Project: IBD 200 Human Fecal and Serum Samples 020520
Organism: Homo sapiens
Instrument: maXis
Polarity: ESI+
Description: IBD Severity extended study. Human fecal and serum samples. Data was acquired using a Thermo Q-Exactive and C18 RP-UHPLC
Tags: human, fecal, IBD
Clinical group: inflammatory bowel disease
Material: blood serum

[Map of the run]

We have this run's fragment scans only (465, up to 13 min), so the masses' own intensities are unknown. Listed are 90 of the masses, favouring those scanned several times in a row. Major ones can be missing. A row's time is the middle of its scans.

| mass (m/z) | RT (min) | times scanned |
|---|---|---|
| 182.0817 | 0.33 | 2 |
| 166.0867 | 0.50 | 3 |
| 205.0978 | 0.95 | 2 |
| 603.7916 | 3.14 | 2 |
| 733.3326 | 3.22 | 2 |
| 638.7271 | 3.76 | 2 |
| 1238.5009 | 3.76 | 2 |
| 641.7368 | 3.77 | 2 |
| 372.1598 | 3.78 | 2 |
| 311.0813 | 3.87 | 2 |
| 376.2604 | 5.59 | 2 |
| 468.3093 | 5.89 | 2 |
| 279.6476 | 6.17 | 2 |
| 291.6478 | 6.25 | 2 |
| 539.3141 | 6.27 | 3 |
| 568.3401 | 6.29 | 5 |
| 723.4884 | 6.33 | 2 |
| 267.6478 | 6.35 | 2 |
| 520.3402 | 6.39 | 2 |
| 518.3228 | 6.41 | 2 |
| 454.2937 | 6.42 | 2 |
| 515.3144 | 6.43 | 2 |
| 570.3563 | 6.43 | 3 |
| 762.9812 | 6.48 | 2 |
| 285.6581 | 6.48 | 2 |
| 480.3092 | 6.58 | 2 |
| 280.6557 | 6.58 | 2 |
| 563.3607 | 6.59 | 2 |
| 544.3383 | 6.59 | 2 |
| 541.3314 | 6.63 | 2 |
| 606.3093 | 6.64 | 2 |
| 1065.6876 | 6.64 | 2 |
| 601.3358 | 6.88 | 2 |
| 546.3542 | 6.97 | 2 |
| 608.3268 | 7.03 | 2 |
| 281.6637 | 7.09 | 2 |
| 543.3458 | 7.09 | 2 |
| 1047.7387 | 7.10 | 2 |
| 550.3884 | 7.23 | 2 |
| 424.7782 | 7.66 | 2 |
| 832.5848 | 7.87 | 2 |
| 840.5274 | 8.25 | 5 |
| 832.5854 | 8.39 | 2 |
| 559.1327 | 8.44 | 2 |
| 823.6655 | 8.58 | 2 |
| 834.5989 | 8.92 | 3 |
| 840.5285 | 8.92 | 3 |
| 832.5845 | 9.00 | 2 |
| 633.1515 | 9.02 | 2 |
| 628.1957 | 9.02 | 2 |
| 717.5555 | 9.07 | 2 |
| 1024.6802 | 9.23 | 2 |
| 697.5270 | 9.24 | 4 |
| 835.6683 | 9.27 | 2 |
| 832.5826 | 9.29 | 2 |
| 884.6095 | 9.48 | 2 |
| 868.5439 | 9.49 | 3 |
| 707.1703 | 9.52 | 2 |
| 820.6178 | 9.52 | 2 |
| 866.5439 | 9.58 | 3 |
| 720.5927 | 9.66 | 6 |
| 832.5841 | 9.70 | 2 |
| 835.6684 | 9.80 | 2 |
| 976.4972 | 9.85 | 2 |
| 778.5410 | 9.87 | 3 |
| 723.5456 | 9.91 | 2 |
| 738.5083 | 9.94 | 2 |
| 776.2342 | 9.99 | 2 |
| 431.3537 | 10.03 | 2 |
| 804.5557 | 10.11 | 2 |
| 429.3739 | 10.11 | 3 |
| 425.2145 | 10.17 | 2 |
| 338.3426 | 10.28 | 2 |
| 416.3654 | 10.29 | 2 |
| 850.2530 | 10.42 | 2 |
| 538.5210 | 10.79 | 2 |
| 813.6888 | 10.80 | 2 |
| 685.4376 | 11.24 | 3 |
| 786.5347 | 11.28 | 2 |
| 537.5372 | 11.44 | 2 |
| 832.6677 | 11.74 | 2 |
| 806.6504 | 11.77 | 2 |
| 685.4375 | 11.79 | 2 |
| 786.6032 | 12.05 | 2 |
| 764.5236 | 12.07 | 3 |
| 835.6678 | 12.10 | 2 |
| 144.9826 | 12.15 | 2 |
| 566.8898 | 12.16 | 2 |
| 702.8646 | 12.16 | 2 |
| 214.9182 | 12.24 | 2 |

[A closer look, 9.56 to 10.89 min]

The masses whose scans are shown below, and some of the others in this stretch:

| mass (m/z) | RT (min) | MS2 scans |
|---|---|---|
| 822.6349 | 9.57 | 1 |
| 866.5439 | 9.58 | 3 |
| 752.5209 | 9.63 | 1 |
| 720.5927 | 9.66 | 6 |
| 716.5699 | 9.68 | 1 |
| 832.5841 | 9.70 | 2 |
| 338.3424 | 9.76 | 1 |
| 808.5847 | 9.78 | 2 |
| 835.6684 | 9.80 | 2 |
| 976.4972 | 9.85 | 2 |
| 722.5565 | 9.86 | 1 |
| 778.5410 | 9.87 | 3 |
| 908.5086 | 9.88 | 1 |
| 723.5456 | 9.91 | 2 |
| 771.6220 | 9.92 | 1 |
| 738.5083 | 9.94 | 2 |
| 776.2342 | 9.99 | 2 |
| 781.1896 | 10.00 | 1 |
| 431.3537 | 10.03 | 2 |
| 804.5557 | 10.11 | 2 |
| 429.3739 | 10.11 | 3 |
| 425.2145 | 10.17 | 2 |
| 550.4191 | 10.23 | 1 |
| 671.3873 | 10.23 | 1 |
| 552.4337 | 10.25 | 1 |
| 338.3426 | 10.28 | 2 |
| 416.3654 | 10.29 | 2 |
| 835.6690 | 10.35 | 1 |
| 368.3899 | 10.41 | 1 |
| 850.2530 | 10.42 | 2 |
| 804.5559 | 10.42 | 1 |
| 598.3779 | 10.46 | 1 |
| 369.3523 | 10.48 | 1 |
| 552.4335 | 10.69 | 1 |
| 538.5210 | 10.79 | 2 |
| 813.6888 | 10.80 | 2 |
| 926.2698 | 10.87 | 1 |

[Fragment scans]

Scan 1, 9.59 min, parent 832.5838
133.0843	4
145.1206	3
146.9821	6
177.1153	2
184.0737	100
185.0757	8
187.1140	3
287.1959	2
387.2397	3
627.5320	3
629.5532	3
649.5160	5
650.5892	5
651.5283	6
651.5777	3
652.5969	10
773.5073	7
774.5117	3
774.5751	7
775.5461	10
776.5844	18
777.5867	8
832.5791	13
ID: Ion C48H83NO8P+, likely [M+H]+ of C48H82NO8P; structure open. Confidence 0.83. Class: Glycerophospholipids. A better scan would help confirm this.

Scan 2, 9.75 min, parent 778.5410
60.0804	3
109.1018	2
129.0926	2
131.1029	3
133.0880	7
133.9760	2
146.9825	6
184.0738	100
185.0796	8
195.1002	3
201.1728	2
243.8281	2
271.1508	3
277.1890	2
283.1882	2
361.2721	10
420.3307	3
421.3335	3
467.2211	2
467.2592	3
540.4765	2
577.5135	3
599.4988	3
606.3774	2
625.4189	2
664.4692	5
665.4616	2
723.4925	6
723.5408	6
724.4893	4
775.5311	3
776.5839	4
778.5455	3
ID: Ion C44H77NO8P+, likely [M+H]+ of C44H76NO8P; structure open. Confidence 0.98.

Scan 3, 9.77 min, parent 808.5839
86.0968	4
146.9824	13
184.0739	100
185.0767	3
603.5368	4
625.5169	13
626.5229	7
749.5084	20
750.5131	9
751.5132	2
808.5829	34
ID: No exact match. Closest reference: PC 36:1 ([M+Na]+ 810.5983), shifted by -2.0157 (-H2). 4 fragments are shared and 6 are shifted. So [M+Na]+ of C44H84NO8P. Probably two fewer hydrogens (one more ring or double bond); the site is not known. The link is tentative.
Annotated peaks: m/z 146.9824 C2H5NaO4P+; m/z 603.5368 C39H71O4+; m/z 808.5829 C44H84NNaO8P+ (precursor)

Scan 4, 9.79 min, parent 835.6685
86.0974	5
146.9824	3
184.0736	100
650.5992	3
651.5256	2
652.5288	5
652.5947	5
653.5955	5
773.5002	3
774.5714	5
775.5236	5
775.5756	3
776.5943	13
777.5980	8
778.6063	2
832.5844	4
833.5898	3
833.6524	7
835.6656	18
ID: The ion is C47H93N2NaO6P+. Confidence 0.93.
Annotated peaks: m/z 86.0974 C5H12N+; m/z 776.5943 C44H84NNaO6P+ (loss of C3H9N); m/z 835.6656 C47H93N2NaO6P+ (precursor)

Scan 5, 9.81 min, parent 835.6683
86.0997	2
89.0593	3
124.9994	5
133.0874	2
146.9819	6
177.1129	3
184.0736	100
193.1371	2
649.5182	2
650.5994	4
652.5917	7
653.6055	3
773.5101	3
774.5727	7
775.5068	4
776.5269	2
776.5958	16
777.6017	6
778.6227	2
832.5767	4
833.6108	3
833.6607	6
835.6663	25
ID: The ion is C47H93N2NaO6P+. Confidence 0.93.
Annotated peaks: m/z 146.9819 C2H5NaO4P+; m/z 776.5958 C44H84NNaO6P+ (loss of C3H9N)

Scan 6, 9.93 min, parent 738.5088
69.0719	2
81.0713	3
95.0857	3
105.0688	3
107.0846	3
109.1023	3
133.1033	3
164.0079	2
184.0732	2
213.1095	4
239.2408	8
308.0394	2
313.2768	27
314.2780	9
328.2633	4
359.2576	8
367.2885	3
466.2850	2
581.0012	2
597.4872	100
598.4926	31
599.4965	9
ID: Level 3: PE 36:5 | C41H72NO8P | [M+H]+.
Annotated peaks: m/z 313.2768 C22H35N+•

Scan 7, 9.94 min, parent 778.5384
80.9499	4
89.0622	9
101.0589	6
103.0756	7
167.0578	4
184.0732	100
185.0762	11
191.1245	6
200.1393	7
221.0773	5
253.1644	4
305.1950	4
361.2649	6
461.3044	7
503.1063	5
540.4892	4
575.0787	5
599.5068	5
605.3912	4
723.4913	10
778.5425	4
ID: phosphatidylcholine; PC 36:6; C44H76NO8P; [M+H]+.
Annotated peaks: m/z 103.0756 C5H11O2+; m/z 461.3044 C24H46O6P+; m/z 599.5068 C39H67O4+ (loss of C5H10NO4P); m/z 778.5425 C44H77NO8P+ (precursor)

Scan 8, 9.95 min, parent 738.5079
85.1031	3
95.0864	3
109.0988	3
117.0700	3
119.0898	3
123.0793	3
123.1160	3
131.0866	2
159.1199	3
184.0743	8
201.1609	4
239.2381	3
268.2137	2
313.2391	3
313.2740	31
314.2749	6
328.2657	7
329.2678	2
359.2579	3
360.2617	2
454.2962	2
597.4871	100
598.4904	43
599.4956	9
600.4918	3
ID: The ion is C41H73NO8P+.

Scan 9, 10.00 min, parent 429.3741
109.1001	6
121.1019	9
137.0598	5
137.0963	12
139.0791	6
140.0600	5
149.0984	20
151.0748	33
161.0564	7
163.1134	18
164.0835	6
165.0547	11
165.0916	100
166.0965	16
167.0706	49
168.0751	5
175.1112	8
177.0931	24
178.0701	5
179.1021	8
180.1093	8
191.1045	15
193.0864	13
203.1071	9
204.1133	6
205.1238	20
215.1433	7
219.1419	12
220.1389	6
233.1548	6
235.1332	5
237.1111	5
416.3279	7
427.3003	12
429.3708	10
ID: The ion is C29H49O2+. A better scan would help confirm this. Some main peaks are unassigned, so the spectrum may be mixed.

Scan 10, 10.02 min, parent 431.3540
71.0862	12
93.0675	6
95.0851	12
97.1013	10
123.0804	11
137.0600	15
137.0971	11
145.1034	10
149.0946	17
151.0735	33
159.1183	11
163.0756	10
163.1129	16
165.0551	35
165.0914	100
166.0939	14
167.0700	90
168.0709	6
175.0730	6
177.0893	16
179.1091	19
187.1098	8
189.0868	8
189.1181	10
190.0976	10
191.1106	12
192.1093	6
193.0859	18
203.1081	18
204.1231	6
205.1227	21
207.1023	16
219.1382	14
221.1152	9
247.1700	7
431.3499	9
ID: By mass alone: 137.0971 C9H13O+, 123.0804 C8H11O+, 97.1013 C7H13+, 71.0862 C5H11+. Formula: undetermined. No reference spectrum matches.

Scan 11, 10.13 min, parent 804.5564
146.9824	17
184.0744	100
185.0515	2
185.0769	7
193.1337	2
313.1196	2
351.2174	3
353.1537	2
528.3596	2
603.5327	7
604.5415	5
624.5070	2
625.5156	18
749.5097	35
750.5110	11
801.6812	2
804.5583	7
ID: Probably PC 38:7, C46H78NO8P, as [M+H]+. A better scan would help confirm this. Confidence 0.88.

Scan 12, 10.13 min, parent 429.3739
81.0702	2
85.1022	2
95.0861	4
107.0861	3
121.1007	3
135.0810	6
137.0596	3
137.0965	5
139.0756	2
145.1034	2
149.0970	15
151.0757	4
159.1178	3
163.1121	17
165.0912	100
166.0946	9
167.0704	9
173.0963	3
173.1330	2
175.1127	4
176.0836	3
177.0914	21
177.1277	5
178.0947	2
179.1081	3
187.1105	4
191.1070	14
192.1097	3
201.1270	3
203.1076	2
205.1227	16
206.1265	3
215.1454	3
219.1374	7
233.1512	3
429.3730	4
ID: Ion C29H49O2+, likely [M+H]+ of C29H48O2; structure open. Confidence 0.71. Class: Prenol lipids.
Annotated peaks: m/z 135.0810 C9H11O+; m/z 137.0965 C9H13O+; m/z 149.0970 C10H13O+; m/z 151.0757 C9H11O2+; m/z 163.1121 C11H15O+; m/z 165.0912 C10H13O2+; m/z 175.1127 C12H15O+; m/z 177.0914 C11H13O2+; m/z 177.1277 C12H17O+; m/z 191.1070 C12H15O2+; m/z 205.1227 C13H17O2+; m/z 429.3730 C29H49O2+ (precursor)

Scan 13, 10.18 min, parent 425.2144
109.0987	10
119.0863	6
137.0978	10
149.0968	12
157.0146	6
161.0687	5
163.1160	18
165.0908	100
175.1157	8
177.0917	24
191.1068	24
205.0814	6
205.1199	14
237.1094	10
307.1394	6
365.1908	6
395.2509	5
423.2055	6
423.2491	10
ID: By mass alone: 149.0968 C10H13O+, 119.0863 C9H11+. Formula: undetermined. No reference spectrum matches.

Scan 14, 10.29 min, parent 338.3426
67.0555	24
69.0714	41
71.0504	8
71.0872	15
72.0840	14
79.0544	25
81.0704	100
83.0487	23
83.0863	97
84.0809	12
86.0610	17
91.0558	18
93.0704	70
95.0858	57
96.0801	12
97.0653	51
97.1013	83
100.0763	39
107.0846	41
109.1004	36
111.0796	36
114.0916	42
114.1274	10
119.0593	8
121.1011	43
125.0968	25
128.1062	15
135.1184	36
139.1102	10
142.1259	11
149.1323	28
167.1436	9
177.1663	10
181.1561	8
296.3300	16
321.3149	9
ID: Ion C22H44NO+, likely [M+H]+ of C22H43NO; structure open. Confidence 0.93.
Annotated peaks: m/z 71.0504 C4H7O+; m/z 79.0544 C6H7+; m/z 81.0704 C6H9+; m/z 83.0487 C5H7O+; m/z 83.0863 C6H11+; m/z 84.0809 C5H10N+; m/z 86.0610 C4H8NO+; m/z 93.0704 C7H9+; m/z 95.0858 C7H11+; m/z 97.0653 C6H9O+; m/z 97.1013 C7H13+; m/z 100.0763 C5H10NO+; m/z 114.0916 C6H12NO+; m/z 114.1274 C7H16N+; m/z 121.1011 C9H13+; m/z 125.0968 C8H13O+; m/z 149.1323 C11H17+; m/z 167.1436 C11H19O+ (loss of C11H25N)

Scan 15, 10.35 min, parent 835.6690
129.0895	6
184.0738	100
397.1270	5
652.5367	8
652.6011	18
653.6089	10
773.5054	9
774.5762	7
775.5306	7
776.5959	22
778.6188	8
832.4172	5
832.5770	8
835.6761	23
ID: The ion is C47H93N2NaO6P+. Confidence 0.95. Class: Sphingolipids.
Annotated peaks: m/z 652.6011 C42H79NNaO2+ (loss of C5H14NO4P); m/z 776.5959 C44H84NNaO6P+ (loss of C3H9N); m/z 835.6761 C47H93N2NaO6P+ (precursor)

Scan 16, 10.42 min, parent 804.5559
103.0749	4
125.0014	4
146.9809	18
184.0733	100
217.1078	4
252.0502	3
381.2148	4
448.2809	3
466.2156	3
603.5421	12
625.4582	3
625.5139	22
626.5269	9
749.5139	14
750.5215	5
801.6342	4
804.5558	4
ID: Tentatively the lipid PC 38:7 (C46H78NO8P, [M+H]+). The call may need more than this one scan. Confidence 0.61.
Annotated peaks: m/z 103.0749 C5H11O2+; m/z 749.5139 C43H74O8P+ (loss of C3H5N); m/z 804.5558 C46H79NO8P+ (precursor)

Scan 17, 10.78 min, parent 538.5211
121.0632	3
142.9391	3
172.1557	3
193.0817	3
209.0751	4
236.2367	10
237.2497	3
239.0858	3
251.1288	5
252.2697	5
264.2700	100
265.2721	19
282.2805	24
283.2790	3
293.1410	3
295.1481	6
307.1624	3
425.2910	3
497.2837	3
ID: ceramide; Cer 18:1;O2/16:0; C34H67NO3; [M+H]+.
Annotated peaks: m/z 252.2697 C17H34N+; m/z 264.2700 C18H34N+; m/z 282.2805 C18H36NO+

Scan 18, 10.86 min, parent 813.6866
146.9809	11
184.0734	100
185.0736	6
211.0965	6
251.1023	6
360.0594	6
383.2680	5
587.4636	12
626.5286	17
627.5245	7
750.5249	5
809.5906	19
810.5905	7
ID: [M+H]+ of SM 42:2;O2, C47H93N2O6P. Confidence 1.00.
Annotated peaks: m/z 383.2680 C17H40N2O5P+; m/z 626.5286 C37H73NO4P+ (loss of C10H21NO2); m/z 627.5245 C36H72N2O4P+ (loss of C11H22O2)

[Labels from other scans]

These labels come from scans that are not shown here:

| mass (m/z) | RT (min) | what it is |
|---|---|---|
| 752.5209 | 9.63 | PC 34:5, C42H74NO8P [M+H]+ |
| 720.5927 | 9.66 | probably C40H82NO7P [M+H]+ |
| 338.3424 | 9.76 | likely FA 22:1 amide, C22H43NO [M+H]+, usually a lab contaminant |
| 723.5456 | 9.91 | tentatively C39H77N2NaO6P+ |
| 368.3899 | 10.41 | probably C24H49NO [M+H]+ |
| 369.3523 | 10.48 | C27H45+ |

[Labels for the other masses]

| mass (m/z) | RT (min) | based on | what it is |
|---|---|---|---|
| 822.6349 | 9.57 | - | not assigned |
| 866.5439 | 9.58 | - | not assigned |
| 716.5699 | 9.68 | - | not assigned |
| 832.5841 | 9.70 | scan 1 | probably C48H82NO8P [M+H]+ |
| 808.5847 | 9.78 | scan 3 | probably C44H84NO8P [M+Na]+ |
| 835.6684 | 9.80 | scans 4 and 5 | C47H93N2NaO6P+ |
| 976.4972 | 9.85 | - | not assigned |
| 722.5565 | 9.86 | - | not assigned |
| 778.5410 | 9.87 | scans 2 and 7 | PC 36:6, C44H76NO8P [M+H]+ |
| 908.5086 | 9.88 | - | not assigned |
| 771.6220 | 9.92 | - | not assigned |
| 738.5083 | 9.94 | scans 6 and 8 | PE 36:5, C41H72NO8P [M+H]+ |
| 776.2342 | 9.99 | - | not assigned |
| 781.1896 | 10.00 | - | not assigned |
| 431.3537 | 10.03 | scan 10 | not assigned |
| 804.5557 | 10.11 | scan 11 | likely PC 38:7, C46H78NO8P [M+H]+ |
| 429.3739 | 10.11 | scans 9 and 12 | probably C29H48O2 [M+H]+ |
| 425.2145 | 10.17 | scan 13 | not assigned |
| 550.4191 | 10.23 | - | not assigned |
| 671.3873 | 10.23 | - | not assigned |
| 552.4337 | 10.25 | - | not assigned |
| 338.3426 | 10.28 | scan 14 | probably C22H43NO [M+H]+ |
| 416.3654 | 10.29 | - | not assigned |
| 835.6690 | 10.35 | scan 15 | C47H93N2NaO6P+ |
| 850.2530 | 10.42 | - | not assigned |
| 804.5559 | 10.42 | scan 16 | tentatively PC 38:7, C46H78NO8P [M+H]+ |
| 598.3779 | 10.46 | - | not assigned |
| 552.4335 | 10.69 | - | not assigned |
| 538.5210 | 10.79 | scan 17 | Cer 18:1;O2/16:0, C34H67NO3 [M+H]+ |
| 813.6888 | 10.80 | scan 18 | SM 42:2;O2, C47H93N2O6P [M+H]+ |
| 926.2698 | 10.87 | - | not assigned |